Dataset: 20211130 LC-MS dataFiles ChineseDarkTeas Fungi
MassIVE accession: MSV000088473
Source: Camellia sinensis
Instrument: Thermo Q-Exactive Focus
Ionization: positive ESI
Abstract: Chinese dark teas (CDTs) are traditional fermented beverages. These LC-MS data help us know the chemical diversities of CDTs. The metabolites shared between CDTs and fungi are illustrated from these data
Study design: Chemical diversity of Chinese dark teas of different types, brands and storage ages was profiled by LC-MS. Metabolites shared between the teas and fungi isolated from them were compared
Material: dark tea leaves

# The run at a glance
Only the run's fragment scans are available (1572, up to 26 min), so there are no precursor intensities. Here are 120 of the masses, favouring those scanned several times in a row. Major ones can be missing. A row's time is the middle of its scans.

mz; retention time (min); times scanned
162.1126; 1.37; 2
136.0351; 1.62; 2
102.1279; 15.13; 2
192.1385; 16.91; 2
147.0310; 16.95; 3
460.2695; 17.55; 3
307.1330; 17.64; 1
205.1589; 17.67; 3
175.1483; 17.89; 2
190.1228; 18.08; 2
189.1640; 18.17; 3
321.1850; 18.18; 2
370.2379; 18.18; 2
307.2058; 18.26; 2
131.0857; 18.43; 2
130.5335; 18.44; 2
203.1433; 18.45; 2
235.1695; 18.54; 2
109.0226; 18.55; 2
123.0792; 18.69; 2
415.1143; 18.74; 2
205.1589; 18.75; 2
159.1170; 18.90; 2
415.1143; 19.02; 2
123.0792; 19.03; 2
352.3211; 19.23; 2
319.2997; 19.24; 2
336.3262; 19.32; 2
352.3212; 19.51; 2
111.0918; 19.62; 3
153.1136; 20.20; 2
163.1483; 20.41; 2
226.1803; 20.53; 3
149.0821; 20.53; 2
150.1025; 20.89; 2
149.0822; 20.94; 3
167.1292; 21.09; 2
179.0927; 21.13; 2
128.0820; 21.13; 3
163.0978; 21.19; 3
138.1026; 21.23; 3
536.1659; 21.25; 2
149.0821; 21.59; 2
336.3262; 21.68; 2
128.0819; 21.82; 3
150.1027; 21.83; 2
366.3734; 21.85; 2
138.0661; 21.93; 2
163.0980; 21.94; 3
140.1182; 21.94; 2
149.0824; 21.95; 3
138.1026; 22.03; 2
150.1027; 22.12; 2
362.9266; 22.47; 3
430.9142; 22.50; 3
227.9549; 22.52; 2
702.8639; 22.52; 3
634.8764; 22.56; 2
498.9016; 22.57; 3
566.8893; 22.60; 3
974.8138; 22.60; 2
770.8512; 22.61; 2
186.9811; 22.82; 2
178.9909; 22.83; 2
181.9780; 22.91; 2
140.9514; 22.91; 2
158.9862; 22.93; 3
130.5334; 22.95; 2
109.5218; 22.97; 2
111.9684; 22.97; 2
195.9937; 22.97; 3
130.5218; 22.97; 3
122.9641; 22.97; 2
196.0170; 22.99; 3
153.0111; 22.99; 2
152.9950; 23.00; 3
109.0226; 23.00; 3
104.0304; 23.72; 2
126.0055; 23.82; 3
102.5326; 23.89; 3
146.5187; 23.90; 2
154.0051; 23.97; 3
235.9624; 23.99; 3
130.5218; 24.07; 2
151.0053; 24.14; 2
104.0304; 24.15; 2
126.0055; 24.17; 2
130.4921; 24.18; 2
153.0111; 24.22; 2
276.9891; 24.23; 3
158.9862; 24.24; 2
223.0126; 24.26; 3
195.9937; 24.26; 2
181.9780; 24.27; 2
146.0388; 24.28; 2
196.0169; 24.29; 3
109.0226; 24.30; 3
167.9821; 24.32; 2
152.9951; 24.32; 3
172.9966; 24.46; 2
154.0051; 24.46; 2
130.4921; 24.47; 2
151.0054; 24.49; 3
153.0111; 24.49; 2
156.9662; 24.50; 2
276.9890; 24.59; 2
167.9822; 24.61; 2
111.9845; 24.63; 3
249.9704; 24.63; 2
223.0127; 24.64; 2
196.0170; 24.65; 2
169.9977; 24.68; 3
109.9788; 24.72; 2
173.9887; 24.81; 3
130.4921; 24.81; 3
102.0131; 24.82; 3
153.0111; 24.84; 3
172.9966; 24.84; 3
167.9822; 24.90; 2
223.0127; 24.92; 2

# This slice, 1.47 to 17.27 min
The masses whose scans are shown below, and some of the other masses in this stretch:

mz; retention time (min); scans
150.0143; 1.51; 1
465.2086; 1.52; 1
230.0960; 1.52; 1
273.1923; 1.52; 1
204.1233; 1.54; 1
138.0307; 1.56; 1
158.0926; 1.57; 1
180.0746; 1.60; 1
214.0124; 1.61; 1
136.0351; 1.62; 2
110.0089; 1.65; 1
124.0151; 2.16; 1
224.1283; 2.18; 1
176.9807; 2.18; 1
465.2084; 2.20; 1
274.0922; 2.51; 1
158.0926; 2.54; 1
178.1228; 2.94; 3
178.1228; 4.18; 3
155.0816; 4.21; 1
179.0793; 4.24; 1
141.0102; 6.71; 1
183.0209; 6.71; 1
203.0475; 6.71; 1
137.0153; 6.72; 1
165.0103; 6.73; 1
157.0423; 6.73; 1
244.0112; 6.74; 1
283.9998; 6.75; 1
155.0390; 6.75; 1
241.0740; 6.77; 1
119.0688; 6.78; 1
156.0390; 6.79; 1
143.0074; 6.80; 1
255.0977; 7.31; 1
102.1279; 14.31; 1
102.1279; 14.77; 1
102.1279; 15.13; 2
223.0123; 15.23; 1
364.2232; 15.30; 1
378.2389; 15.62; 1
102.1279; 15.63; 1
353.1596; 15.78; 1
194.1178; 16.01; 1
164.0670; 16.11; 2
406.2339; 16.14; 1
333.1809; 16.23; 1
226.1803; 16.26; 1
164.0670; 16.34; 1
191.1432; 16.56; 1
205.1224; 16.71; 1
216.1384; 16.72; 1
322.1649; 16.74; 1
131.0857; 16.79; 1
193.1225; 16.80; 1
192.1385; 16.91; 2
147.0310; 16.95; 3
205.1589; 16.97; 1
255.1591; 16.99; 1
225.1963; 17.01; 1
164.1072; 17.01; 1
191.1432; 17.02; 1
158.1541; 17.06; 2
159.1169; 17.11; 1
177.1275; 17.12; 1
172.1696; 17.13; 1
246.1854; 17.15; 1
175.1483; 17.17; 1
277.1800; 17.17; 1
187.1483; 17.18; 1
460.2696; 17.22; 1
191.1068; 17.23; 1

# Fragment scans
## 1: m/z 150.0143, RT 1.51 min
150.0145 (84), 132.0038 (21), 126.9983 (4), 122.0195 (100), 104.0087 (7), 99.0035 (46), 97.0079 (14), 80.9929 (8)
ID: Neutral losses: H2O to 132.0038, CO to 122.0195.

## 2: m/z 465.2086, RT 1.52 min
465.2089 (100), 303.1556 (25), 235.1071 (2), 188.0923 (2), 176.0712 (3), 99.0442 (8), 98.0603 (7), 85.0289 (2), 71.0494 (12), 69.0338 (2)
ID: [M+H]+ of C19H32N2O11; a weak lead is COC1=C(NC(CCC(N)=O)COC2OC(CO)C(O)C(O)C2O)CC(O)(CO)CC1=O or something close to it.
Structure candidates for C19H32N2O11 [M+H]+, most likely first: 24% COC1=C(NC(CCC(N)=O)COC2OC(CO)C(O)C(O)C2O)CC(O)(CO)CC1=O; 5% COC1=C(NC(CCC(N)=O)COC2C(CO)OC(O)C(O)C2O)CC(O)(CO)CC1=O; 71% not listed
Annotated peaks: 465.2089 C19H33N2O11+ (precursor); 303.1556 C13H23N2O6+; 188.0923 C8H14NO4+; 176.0712 C10H10NO2+; 99.0442 C5H7O2+; 98.0603 C5H8NO+; 85.0289 C4H5O2+; 71.0494 C4H7O+; 69.0338 C4H5O+

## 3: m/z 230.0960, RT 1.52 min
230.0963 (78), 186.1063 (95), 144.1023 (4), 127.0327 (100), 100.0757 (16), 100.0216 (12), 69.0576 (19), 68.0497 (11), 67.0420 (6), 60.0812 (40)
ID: Level 2: Ergothioneine | C9H15N3O2S | [M+H]+ | C[N+](C)(C)C(Cc1c[nH]c(=S)[nH]1)C(=O)[O-]. (Organic acids and derivatives / Carboxylic acids and derivatives).
Annotated peaks: 230.0963 C9H16N3O2S+ (precursor); 186.1063 C8H16N3S+ loss of CO2; 127.0327 C5H7N2S+; 100.0216 C4H6NS+; 68.0497 C4H6N+; 60.0812 C3H10N+ protonated trimethylamine

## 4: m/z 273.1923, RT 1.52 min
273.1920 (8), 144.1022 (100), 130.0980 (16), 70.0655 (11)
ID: Ion formula C12H25N4O3+; adduct and structure open. Class: Carboxylic acids and derivatives.
Annotated peaks: 273.1920 C12H25N4O3+ (precursor); 144.1022 C7H14NO2+; 130.0980 C5H12N3O+; 70.0655 C4H8N+

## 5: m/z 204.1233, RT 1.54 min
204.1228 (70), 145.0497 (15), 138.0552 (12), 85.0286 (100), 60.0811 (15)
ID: Ion formula C9H18NO4+; adduct and structure open. Class: Fatty Acyls.
Annotated peaks: 204.1228 C9H18NO4+ (precursor); 145.0497 C6H9O4+ loss of C3H9N; 138.0552 C7H8NO2+; 85.0286 C4H5O2+; 60.0811 C3H10N+

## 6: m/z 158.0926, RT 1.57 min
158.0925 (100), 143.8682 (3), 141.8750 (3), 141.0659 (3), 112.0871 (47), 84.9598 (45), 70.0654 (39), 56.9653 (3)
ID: C6H12N3O2+; most likely C6H11N3O2 as [M+H]+. No structure assigned. Class: Carboxylic acids and derivatives.
Structure candidates for C6H11N3O2 [M+H]+, most likely first: 10% NC1=NCCCC(C(=O)O)N1; 4% 2-amino-5-(cyanoamino)pentanoic acid, N#CNCCCC(N)C(=O)O; 86% not listed
Annotated peaks: 158.0925 C6H12N3O2+ (precursor); 141.0659 C6H9N2O2+ loss of NH3; 112.0871 C5H10N3+ loss of CH2O2; 70.0654 C4H8N+ loss of C2H4N2O2

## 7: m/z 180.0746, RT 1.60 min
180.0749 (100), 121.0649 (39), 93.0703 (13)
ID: Comes out with scan 6, and together they fit one molecule, C6H11N3O2, as [M+H]+ there and [M+Na]+ here. So this ion is probably C6H11N3NaO2+.

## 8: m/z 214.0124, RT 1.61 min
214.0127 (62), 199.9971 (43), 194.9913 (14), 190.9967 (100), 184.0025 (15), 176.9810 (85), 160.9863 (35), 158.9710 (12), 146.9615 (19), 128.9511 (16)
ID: Reads as inorganic or metal-containing ion.

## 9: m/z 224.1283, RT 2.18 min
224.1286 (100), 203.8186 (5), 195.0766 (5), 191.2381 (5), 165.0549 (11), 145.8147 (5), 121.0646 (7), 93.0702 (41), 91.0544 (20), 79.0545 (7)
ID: Ion formula C12H18NO3+; adduct and structure open.
Structure candidates for C12H18NO3 [M]+, most likely first: 10% tyrosine betaine, C[N+](C)(C)C(Cc1ccc(O)cc1)C(=O)O; 5% C[N+](C)(C)CC(OC(=O)O)c1ccccc1 (in silico); 85% not listed
Annotated peaks: 224.1286 C12H18NO3+ (precursor); 165.0549 C9H9O3+ loss of C3H9N; 121.0646 C8H9O+; 93.0702 C7H9+; 91.0544 C7H7+; 79.0545 C6H7+

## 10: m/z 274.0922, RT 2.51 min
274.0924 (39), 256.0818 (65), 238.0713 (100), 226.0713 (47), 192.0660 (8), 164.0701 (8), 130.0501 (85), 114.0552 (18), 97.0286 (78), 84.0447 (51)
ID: Ion formula C11H16NO7+; adduct and structure open. Class: Carboxylic acids and derivatives.
Structure candidates for C11H17NO8 [M+H-H2O]+, most likely first: 12% N-Fructosyl pyroglutamate, O=C(O)C1CCC(=O)N1CC1(O)OC(CO)C(O)C1O; 7% O=C(O)C1CCC(=O)N1CC1(O)OCC(O)C(O)C1O; 4% O=C(CN1C(=O)CCC1C(=O)O)C(O)C(O)C(O)CO; 77% not listed
Annotated peaks: 274.0924 C11H16NO7+ (precursor); 256.0818 C11H14NO6+ loss of H2O; 238.0713 C11H12NO5+ loss of 2 H2O; 226.0713 C10H12NO5+ loss of CH4O2; 192.0660 C10H10NO3+; 164.0701 C9H10NO2+; 130.0501 C5H8NO3+; 114.0552 C5H8NO2+; 97.0286 C5H5O2+; 84.0447 C4H6NO+

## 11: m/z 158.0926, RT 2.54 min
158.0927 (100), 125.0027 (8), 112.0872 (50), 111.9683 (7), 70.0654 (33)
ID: C6H12N3O2+; most likely C6H11N3O2 as [M+H]+. No structure assigned. Class: Carboxylic acids and derivatives.
Structure candidates for C6H11N3O2 [M+H]+, most likely first: 20% 2-amino-5-(cyanoamino)pentanoic acid, N#CNCCCC(N)C(=O)O; 20% NC1=NCCCC(C(=O)O)N1; 4% 2-amino-2-(propyliminomethylimino)acetic acid, CCCN=CN=C(N)C(=O)O; 56% not listed
Annotated peaks: 158.0927 C6H12N3O2+ (precursor); 112.0872 C5H10N3+ loss of CH2O2; 70.0654 C4H8N+ loss of C2H4N2O2

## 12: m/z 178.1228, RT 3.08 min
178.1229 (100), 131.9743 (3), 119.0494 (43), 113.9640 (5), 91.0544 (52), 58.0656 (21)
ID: Ion formula C11H16NO+; adduct and structure open.
Structure candidates for C11H16NO [M]+, most likely first: 34% (3-formylphenyl)methyl-trimethylazanium, C[N+](C)(C)Cc1cccc(C=O)c1; 27% (2-formylphenyl)methyl-trimethylazanium, C[N+](C)(C)Cc1ccccc1C=O; 16% trimethyl(phenacyl)azanium, C[N+](C)(C)CC(=O)c1ccccc1; 4% (4-formylphenyl)methyl-trimethylazanium, C[N+](C)(C)Cc1ccc(C=O)cc1; 19% not listed
Annotated peaks: 178.1229 C11H16NO+ (precursor); 119.0494 C8H7O+ loss of C3H9N; 91.0544 C7H7+ loss of C4H9NO; 58.0656 C3H8N+

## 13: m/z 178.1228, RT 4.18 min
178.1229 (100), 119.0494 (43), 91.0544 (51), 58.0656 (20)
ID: Ion formula C11H16NO+; adduct and structure open.
Structure candidates for C11H16NO [M]+, most likely first: 34% (3-formylphenyl)methyl-trimethylazanium, C[N+](C)(C)Cc1cccc(C=O)c1; 27% (2-formylphenyl)methyl-trimethylazanium, C[N+](C)(C)Cc1ccccc1C=O; 16% trimethyl(phenacyl)azanium, C[N+](C)(C)CC(=O)c1ccccc1; 4% (4-formylphenyl)methyl-trimethylazanium, C[N+](C)(C)Cc1ccc(C=O)cc1; 19% not listed
Annotated peaks: 178.1229 C11H16NO+ (precursor); 119.0494 C8H7O+ loss of C3H9N; 91.0544 C7H7+ loss of C4H9NO; 58.0656 C3H8N+

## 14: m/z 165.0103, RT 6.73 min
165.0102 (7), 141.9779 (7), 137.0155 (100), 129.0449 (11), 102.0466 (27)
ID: Ion formula C9H6ClO+; adduct and structure open.
Annotated peaks: 165.0102 C9H6ClO+ (precursor); 137.0155 C8H6Cl+ loss of CO; 102.0466 C8H6+•

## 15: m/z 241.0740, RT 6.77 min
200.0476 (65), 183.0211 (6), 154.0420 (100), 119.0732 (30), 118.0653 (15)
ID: Ion formula C11H14ClN2O2+; adduct and structure open. Class: Carboxylic acids and derivatives.
Annotated peaks: 200.0476 C9H11ClNO2+ loss of C2H3N; 183.0211 C9H8ClO2+ loss of C2H6N2; 154.0420 C8H9ClN+ loss of C3H5NO2; 119.0732 C8H9N+•; 118.0653 C8H8N+

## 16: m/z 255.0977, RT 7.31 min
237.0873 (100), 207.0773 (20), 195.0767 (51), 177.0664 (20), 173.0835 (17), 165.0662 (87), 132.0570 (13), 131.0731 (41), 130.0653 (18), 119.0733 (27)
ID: Ion formula C11H15N2O5+; adduct and structure open. Class: Benzene and substituted derivatives.
Annotated peaks: 237.0873 C11H13N2O4+ loss of H2O; 207.0773 C10H11N2O3+ loss of CH4O2; 195.0767 C9H11N2O3+ loss of C2H4O2; 177.0664 C9H9N2O2+ loss of C2H6O3; 165.0662 C8H9N2O2+ loss of C3H6O3; 132.0570 C9H8O+•; 131.0731 C9H9N+•; 130.0653 C9H8N+; 119.0733 C8H9N+•

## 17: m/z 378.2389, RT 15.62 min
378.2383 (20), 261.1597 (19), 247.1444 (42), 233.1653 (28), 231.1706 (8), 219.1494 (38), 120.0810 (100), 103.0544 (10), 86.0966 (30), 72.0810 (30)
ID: Formula C20H31N3O4 ([M+H]+), rings plus double bonds: 7. No structure assigned.
Annotated peaks: 378.2383 C20H32N3O4+ (precursor); 261.1597 C15H21N2O2+; 247.1444 C14H19N2O2+; 233.1653 C14H21N2O+; 231.1706 C11H23N2O3+; 219.1494 C13H19N2O+; 120.0810 C8H10N+; 103.0544 C8H7+; 86.0966 C5H12N+; 72.0810 C4H10N+

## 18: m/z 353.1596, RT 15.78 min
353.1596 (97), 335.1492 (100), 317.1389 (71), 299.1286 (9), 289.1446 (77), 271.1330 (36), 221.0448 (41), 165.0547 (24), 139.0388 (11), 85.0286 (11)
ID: C18H25O7+; most likely C18H24O7 as [M+H]+. No structure assigned.
Annotated peaks: 353.1596 C18H25O7+ (precursor); 335.1492 C18H23O6+ loss of H2O; 317.1389 C18H21O5+ loss of 2 H2O; 299.1286 C18H19O4+ loss of 3 H2O; 289.1446 C17H21O4+ loss of CH2O2 + H2O; 271.1330 C17H19O3+; 221.0448 C11H9O5+; 165.0547 C9H9O3+; 139.0388 C7H7O3+; 85.0286 C4H5O2+

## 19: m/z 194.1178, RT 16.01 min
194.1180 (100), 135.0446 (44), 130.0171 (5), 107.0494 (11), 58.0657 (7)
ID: C11H16NO2+; most likely C11H16NO2 as [M]+. No structure assigned.
Structure candidates for C11H16NO2 [M]+, most likely first: 52% (4-carboxyphenyl)methyl-trimethylazanium, C[N+](C)(C)Cc1ccc(C(=O)O)cc1; 6% (3-carboxyphenyl)methyl-trimethylazanium, C[N+](C)(C)Cc1cccc(C(=O)O)c1; 42% not listed
Annotated peaks: 194.1180 C11H16NO2+ (precursor); 135.0446 C8H7O2+ loss of C3H9N; 107.0494 C7H7O+ loss of C4H9NO; 58.0657 C3H8N+

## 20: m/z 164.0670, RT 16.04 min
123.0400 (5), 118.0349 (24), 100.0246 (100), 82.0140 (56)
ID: Reads as magnesium adduct ion (MgC6H10N3O+).

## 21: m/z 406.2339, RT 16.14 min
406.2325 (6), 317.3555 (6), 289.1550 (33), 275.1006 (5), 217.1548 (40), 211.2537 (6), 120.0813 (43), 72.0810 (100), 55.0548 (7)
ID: C21H32N3O5+; most likely C21H31N3O5 as [M+H]+. No structure assigned. Class: Polypeptides.
Structure candidates for C21H31N3O5 [M+H]+, most likely first: 21% CC(=O)NC(Cc1ccccc1)C(=O)NC(C(=O)NC(C(=O)O)C(C)C)C(C)C (in silico); 79% not listed
Annotated peaks: 406.2325 C21H32N3O5+ (precursor); 289.1550 C16H21N2O3+; 217.1548 C10H21N2O3+; 120.0813 C8H10N+; 72.0810 C4H10N+; 55.0548 C4H7+

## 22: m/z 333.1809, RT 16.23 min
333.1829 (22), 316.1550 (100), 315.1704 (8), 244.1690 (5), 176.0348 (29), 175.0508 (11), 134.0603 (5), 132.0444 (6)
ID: C18H25N2O4+; most likely C18H24N2O4 as [M+H]+. No structure assigned.
Annotated peaks: 333.1829 C18H25N2O4+ (precursor); 316.1550 C18H22NO4+ loss of NH3; 315.1704 C18H23N2O3+ loss of H2O; 176.0348 C9H6NO3+; 175.0508 C9H7N2O2+; 134.0603 C8H8NO+; 132.0444 C8H6NO+

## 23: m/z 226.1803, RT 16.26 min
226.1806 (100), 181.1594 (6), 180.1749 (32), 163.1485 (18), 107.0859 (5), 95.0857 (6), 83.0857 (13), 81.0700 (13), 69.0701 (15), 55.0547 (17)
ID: Ion formula C13H24NO2+; adduct and structure open.
Annotated peaks: 226.1806 C13H24NO2+ (precursor); 181.1594 C12H21O+ loss of CH3NO; 180.1749 C12H22N+ loss of CH2O2; 163.1485 C12H19+ loss of CH5NO2; 107.0859 C8H11+; 95.0857 C7H11+; 83.0857 C6H11+; 81.0700 C6H9+; 69.0701 C5H9+; 55.0547 C4H7+

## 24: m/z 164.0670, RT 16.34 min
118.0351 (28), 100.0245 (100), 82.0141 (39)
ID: Reads as magnesium adduct ion (MgC6H10N3O+). A better scan would help confirm this.

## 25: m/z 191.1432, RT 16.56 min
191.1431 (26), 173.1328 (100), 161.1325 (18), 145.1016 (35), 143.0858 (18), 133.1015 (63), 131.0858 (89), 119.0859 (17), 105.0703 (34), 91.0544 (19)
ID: Ion formula C13H19O+; adduct and structure open.
Annotated peaks: 191.1431 C13H19O+ (precursor); 173.1328 C13H17+ loss of H2O; 161.1325 C12H17+ loss of CH2O; 145.1016 C11H13+ loss of C2H6O; 143.0858 C11H11+; 133.1015 C10H13+ loss of C3H6O; 131.0858 C10H11+ loss of C3H8O; 119.0859 C9H11+ loss of C4H8O; 105.0703 C8H9+ loss of C5H10O; 91.0544 C7H7+

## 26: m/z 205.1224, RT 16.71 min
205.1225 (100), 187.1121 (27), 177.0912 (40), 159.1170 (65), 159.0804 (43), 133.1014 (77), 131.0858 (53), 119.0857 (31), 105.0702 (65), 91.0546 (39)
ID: Ion formula C13H17O2+; adduct and structure open.
Annotated peaks: 205.1225 C13H17O2+ (precursor); 187.1121 C13H15O+ loss of H2O; 177.0912 C11H13O2+ loss of C2H4; 159.1170 C12H15+ loss of CH2O2; 159.0804 C11H11O+ loss of C2H6O; 133.1014 C10H13+ loss of C3H4O2; 131.0858 C10H11+ loss of C3H6O2; 119.0857 C9H11+ loss of C4H6O2; 105.0702 C8H9+; 91.0546 C7H7+

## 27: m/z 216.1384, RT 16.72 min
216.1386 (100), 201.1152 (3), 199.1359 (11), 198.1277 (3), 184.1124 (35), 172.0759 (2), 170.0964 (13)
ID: C14H18NO+; most likely C14H17NO as [M+H]+. No structure assigned. Class: Quinolines and derivatives.
Annotated peaks: 216.1386 C14H18NO+ (precursor); 199.1359 C14H17N+•; 198.1277 C14H16N+ loss of H2O; 184.1124 C13H14N+ loss of CH4O; 172.0759 C11H10NO+ loss of C3H8; 170.0964 C12H12N+ loss of C2H6O

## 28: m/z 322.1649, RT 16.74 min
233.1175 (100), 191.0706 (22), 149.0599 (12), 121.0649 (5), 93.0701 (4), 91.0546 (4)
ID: Ion formula probably C17H24NO5+.
Annotated peaks: 233.1175 C14H17O3+ loss of C3H7NO2; 191.0706 C11H11O3+; 149.0599 C9H9O2+; 121.0649 C8H9O+; 93.0701 C7H9+; 91.0546 C7H7+

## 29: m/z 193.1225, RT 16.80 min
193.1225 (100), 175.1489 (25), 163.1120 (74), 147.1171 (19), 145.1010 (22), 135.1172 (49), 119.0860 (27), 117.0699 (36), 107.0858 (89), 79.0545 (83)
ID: Ion formula C12H17O2+; adduct and structure open.
Annotated peaks: 193.1225 C12H17O2+ (precursor); 163.1120 C11H15O+ loss of CH2O; 147.1171 C11H15+ loss of CH2O2; 145.1010 C11H13+ loss of CH4O2; 135.1172 C10H15+ loss of C2H2O2; 119.0860 C9H11+ loss of C3H6O2; 117.0699 C9H9+ loss of C3H8O2; 107.0858 C8H11+ loss of C4H6O2; 79.0545 C6H7+

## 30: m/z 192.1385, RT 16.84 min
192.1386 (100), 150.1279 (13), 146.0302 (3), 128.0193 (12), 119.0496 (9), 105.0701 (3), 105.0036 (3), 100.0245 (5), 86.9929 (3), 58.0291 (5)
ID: C12H18NO+; most likely C12H17NO as [M+H]+. No structure assigned.
Structure candidates for C12H17NO [M+H]+, most likely first: 6% 3-methyl-3-azatetracyclo[5.4.1.02,6.08,11]dodecan-4-one, CN1C(=O)CC2C3CC(C4CCC34)C21; 4% N-(2,6-Diethylphenyl)acetamide, CCc1cccc(CC)c1NC(C)=O; 3% DEET, CCN(CC)C(=O)c1cccc(C)c1; 87% not listed
Annotated peaks: 192.1386 C12H18NO+ (precursor); 150.1279 C10H16N+ loss of C2H2O; 119.0496 C8H7O+ loss of C4H11N; 105.0701 C8H9+ loss of C4H9NO; 58.0291 C2H4NO+

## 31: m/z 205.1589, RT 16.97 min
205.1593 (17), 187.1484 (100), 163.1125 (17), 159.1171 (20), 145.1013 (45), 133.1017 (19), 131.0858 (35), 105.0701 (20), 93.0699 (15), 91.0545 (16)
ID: Ion formula C14H21O+; adduct and structure open.
Structure candidates for C14H22O2 [M+H-H2O]+, most likely first: 6% 1-[3-(2-hydroxy-2-methylpropyl)phenyl]-2-methylpropan-2-ol, CC(C)(O)Cc1cccc(CC(C)(C)O)c1; 4% 1-[4-(2-hydroxy-2-methylpropyl)phenyl]-2-methylpropan-2-ol, CC(C)(O)Cc1ccc(CC(C)(C)O)cc1; 3% 1-[4-(1-hydroxy-2-methylpropyl)phenyl]-2-methylpropan-1-ol, CC(C)C(O)c1ccc(C(O)C(C)C)cc1; 87% not listed
Annotated peaks: 205.1593 C14H21O+ (precursor); 187.1484 C14H19+ loss of H2O; 163.1125 C11H15O+ loss of C3H6; 159.1171 C12H15+ loss of C2H6O; 145.1013 C11H13+ loss of C3H8O; 133.1017 C10H13+ loss of C4H8O; 131.0858 C10H11+ loss of C4H10O; 105.0701 C8H9+; 93.0699 C7H9+; 91.0545 C7H7+

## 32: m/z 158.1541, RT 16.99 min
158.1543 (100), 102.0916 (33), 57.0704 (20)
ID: C9H20NO+; most likely C9H19NO as [M+H]+. No structure assigned.
Annotated peaks: 158.1543 C9H20NO+ (precursor); 102.0916 C5H12NO+ loss of C4H8; 57.0704 C4H9+

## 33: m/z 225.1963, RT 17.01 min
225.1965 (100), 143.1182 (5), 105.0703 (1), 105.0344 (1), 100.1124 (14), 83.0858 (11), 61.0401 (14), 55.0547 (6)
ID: [M+H]+, C13H24N2O, O=C(NC1CCCCC1)NC1CCCCC1, Dicyclohexylurea [level 2]. Belongs to Organic acids and derivatives / Organic carbonic acids and derivatives.
Annotated peaks: 225.1965 C13H25N2O+ (precursor); 143.1182 C7H15N2O+ (*NC(=O)NC1CCCCC1); 100.1124 C6H14N+ (*NC1CCCCC1); 83.0858 C6H11+ (*C1CCCCC1); 55.0547 C4H7+

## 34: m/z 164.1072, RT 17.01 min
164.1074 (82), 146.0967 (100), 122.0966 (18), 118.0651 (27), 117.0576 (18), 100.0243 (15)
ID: C10H14NO+; most likely C10H13NO as [M+H]+. No structure assigned.
Annotated peaks: 164.1074 C10H14NO+ (precursor); 146.0967 C10H12N+ loss of H2O; 122.0966 C8H12N+ loss of C2H2O; 118.0651 C8H8N+ loss of C2H6O; 117.0576 C8H7N+•

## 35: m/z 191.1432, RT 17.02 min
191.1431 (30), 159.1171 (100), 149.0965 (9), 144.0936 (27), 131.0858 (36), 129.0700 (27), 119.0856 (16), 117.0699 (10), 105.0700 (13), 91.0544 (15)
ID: Ion formula C13H19O+; adduct and structure open. Class: Benzene and substituted derivatives.
Annotated peaks: 191.1431 C13H19O+ (precursor); 159.1171 C12H15+ loss of CH4O; 149.0965 C10H13O+ loss of C3H6; 144.0936 C11H12+•; 131.0858 C10H11+ loss of C3H8O; 129.0700 C10H9+; 119.0856 C9H11+ loss of C4H8O; 117.0699 C9H9+ loss of C4H10O; 105.0700 C8H9+ loss of C5H10O; 91.0544 C7H7+

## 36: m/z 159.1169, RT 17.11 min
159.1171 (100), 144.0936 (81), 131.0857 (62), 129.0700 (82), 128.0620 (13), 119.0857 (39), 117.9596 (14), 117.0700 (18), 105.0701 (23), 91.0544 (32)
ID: Ion formula C12H15+; adduct and structure open.
Annotated peaks: 159.1171 C12H15+ (precursor); 144.0936 C11H12+•; 131.0857 C10H11+ loss of C2H4; 129.0700 C10H9+ loss of C2H6; 119.0857 C9H11+ loss of C3H4; 117.0700 C9H9+ loss of C3H6; 105.0701 C8H9+ loss of C4H6; 91.0544 C7H7+ loss of C5H8

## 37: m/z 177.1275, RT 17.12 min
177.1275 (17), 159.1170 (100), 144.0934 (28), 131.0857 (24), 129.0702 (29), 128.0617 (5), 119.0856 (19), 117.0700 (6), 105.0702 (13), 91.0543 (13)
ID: C12H17O+; most likely C12H16O as [M+H]+. No structure assigned.
Annotated peaks: 177.1275 C12H17O+ (precursor); 159.1170 C12H15+ loss of H2O; 144.0934 C11H12+•; 131.0857 C10H11+ loss of C2H6O; 129.0702 C10H9+; 119.0856 C9H11+ loss of C3H6O; 117.0700 C9H9+ loss of C3H8O; 105.0702 C8H9+ loss of C4H8O; 91.0543 C7H7+ loss of C5H10O

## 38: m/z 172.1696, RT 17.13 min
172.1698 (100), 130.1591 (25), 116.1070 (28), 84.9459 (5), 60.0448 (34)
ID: C10H22NO+; most likely C10H21NO as [M+H]+. No structure assigned. Class: Carboxylic acids and derivatives.
Structure candidates for C10H21NO [M+H]+, most likely first: 13% N,N-Dibutylacetamide, CCCCN(CCCC)C(C)=O; 87% not listed
Annotated peaks: 172.1698 C10H22NO+ (precursor); 130.1591 C8H20N+ loss of C2H2O; 116.1070 C6H14NO+ loss of C4H8; 60.0448 C2H6NO+

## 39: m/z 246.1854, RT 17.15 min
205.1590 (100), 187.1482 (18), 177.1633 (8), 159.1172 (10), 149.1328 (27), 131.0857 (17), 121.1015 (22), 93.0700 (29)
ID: Ion formula C16H24NO+; adduct and structure open.
Annotated peaks: 205.1590 C14H21O+ loss of C2H3N; 187.1482 C14H19+ loss of C2H5NO; 177.1633 C13H21+ loss of C3H3NO; 159.1172 C12H15+ loss of C4H9NO; 149.1328 C11H17+ loss of C5H7NO; 131.0857 C10H11+; 121.1015 C9H13+; 93.0700 C7H9+

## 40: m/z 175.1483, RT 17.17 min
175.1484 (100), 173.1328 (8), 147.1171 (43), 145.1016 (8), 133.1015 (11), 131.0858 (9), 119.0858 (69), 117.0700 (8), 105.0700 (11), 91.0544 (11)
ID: Ion formula C13H19+; adduct and structure open.
Structure candidates for C13H20O [M+H-H2O]+, most likely first: 12% 2,5,5-trimethyl-1,3,6,7-tetrahydronaphthalen-2-ol, CC1(O)CC=C2C(=CCCC2(C)C)C1; 3% CC1=CC2=CC(O)CC(C)(C)C2CC1 (in silico); 85% not listed
Annotated peaks: 175.1484 C13H19+ (precursor); 147.1171 C11H15+ loss of C2H4; 145.1016 C11H13+ loss of C2H6; 133.1015 C10H13+ loss of C3H6; 131.0858 C10H11+ loss of C3H8; 119.0858 C9H11+ loss of C4H8; 117.0700 C9H9+ loss of C4H10; 105.0700 C8H9+ loss of C5H10; 91.0544 C7H7+ loss of C6H12

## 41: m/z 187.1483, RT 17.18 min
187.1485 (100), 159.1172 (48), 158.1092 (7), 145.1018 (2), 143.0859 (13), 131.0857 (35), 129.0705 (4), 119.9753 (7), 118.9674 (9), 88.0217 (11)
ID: Ion formula C14H19+; adduct and structure open.
Annotated peaks: 187.1485 C14H19+ (precursor); 159.1172 C12H15+ loss of C2H4; 158.1092 C12H14+•; 145.1018 C11H13+ loss of C3H6; 143.0859 C11H11+ loss of C3H8; 131.0857 C10H11+ loss of C4H8; 129.0705 C10H9+ loss of C4H10

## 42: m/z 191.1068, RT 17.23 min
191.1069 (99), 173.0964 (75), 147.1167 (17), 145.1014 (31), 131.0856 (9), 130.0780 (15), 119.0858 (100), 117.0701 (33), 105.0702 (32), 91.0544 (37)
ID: C12H15O2+; most likely C12H14O2 as [M+H]+. No structure assigned.
Annotated peaks: 191.1069 C12H15O2+ (precursor); 173.0964 C12H13O+ loss of H2O; 147.1167 C11H15+ loss of CO2; 145.1014 C11H13+ loss of CH2O2; 131.0856 C10H11+ loss of C2H4O2; 130.0780 C10H10+•; 119.0858 C9H11+ loss of C3H4O2; 117.0701 C9H9+ loss of C3H6O2; 105.0702 C8H9+ loss of C4H6O2; 91.0544 C7H7+

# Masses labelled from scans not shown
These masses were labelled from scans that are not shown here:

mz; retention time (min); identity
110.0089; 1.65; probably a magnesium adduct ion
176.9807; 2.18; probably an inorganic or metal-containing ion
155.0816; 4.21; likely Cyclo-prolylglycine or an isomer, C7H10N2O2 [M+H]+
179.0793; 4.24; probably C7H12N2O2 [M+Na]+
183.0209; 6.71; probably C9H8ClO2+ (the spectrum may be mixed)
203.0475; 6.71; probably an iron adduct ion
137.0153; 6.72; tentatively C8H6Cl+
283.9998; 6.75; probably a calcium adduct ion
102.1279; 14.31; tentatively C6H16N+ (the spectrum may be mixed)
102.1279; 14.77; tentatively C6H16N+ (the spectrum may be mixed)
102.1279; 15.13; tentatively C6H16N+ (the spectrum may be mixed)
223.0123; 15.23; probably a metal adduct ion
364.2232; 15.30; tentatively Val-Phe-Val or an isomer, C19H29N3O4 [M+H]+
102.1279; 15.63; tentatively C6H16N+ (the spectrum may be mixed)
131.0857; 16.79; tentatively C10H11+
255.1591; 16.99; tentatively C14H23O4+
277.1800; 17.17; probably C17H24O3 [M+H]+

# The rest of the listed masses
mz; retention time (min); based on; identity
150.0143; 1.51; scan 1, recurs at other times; unassigned (perhaps background, or a peak's tail)
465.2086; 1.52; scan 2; tentatively COC1=C(NC(CCC(N)=O)COC2OC(CO)C(O)C(O)C2O)CC(O)(CO)CC1=O or an isomer, C19H32N2O11 [M+H]+
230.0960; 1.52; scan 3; putatively Ergothioneine, C9H15N3O2S [M+H]+
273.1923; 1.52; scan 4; C12H25N4O3+
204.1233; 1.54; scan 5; C9H18NO4+
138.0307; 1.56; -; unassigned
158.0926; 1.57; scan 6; probably C6H11N3O2 [M+H]+
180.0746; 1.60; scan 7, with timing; probably [M+Na]+ of the molecule that gives 158.0926 (C6H11N3O2)
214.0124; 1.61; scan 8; probably an inorganic or metal-containing ion
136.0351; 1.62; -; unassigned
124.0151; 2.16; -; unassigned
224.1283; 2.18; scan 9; C12H18NO3+
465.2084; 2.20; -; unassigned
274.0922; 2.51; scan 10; C11H16NO7+
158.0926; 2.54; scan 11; probably C6H11N3O2 [M+H]+
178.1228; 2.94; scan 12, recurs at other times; C11H16NO+ (perhaps background, or a peak's tail)
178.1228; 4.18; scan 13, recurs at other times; C11H16NO+ (perhaps background, or a peak's tail)
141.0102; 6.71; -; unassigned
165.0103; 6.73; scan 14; C9H6ClO+
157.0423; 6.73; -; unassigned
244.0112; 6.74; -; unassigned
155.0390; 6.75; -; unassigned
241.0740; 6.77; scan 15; C11H14ClN2O2+
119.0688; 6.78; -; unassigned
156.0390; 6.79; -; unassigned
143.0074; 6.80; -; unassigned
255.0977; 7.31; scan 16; C11H15N2O5+
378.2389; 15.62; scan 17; probably C20H31N3O4 [M+H]+
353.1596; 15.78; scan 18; probably C18H24O7 [M+H]+
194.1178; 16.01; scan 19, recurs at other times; probably C11H16NO2 [M]+ (perhaps background, or a peak's tail)
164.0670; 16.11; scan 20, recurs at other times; probably a magnesium adduct ion (perhaps background, or a peak's tail)
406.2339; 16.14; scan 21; probably C21H31N3O5 [M+H]+
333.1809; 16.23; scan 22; probably C18H24N2O4 [M+H]+
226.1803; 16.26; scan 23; C13H24NO2+
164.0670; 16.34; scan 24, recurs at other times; probably a magnesium adduct ion (perhaps background, or a peak's tail)
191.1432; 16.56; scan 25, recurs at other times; C13H19O+ (perhaps background, or a peak's tail)
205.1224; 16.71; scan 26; C13H17O2+
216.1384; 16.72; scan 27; probably C14H17NO [M+H]+
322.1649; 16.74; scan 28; tentatively C17H24NO5+
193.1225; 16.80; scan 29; C12H17O2+
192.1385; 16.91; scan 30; probably C12H17NO [M+H]+
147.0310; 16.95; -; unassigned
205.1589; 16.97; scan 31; C14H21O+
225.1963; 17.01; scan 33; putatively Dicyclohexylurea, C13H24N2O [M+H]+, usually a lab contaminant
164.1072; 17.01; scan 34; probably C10H13NO [M+H]+
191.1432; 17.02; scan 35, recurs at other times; C13H19O+ (perhaps background, or a peak's tail)
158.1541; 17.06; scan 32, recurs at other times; probably C9H19NO [M+H]+ (perhaps background, or a peak's tail)
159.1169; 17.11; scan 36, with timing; probably [M+H-H2O]+ of the molecule that gives 177.1275 (C12H16O)
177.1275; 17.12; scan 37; probably C12H16O [M+H]+
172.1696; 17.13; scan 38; probably C10H21NO [M+H]+
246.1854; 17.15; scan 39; C16H24NO+
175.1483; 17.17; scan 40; C13H19+
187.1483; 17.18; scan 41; C14H19+
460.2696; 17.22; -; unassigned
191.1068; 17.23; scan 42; probably C12H14O2 [M+H]+

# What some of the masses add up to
- At 1.57 min, 2 masses probably come from one molecule, C6H11N3O2: 158.0926 [M+H]+ and 180.0746 [M+Na]+.
- At 17.12 min, 2 masses probably come from one molecule, C12H16O: 177.1275 [M+H]+ and 159.1169 [M+H-H2O]+.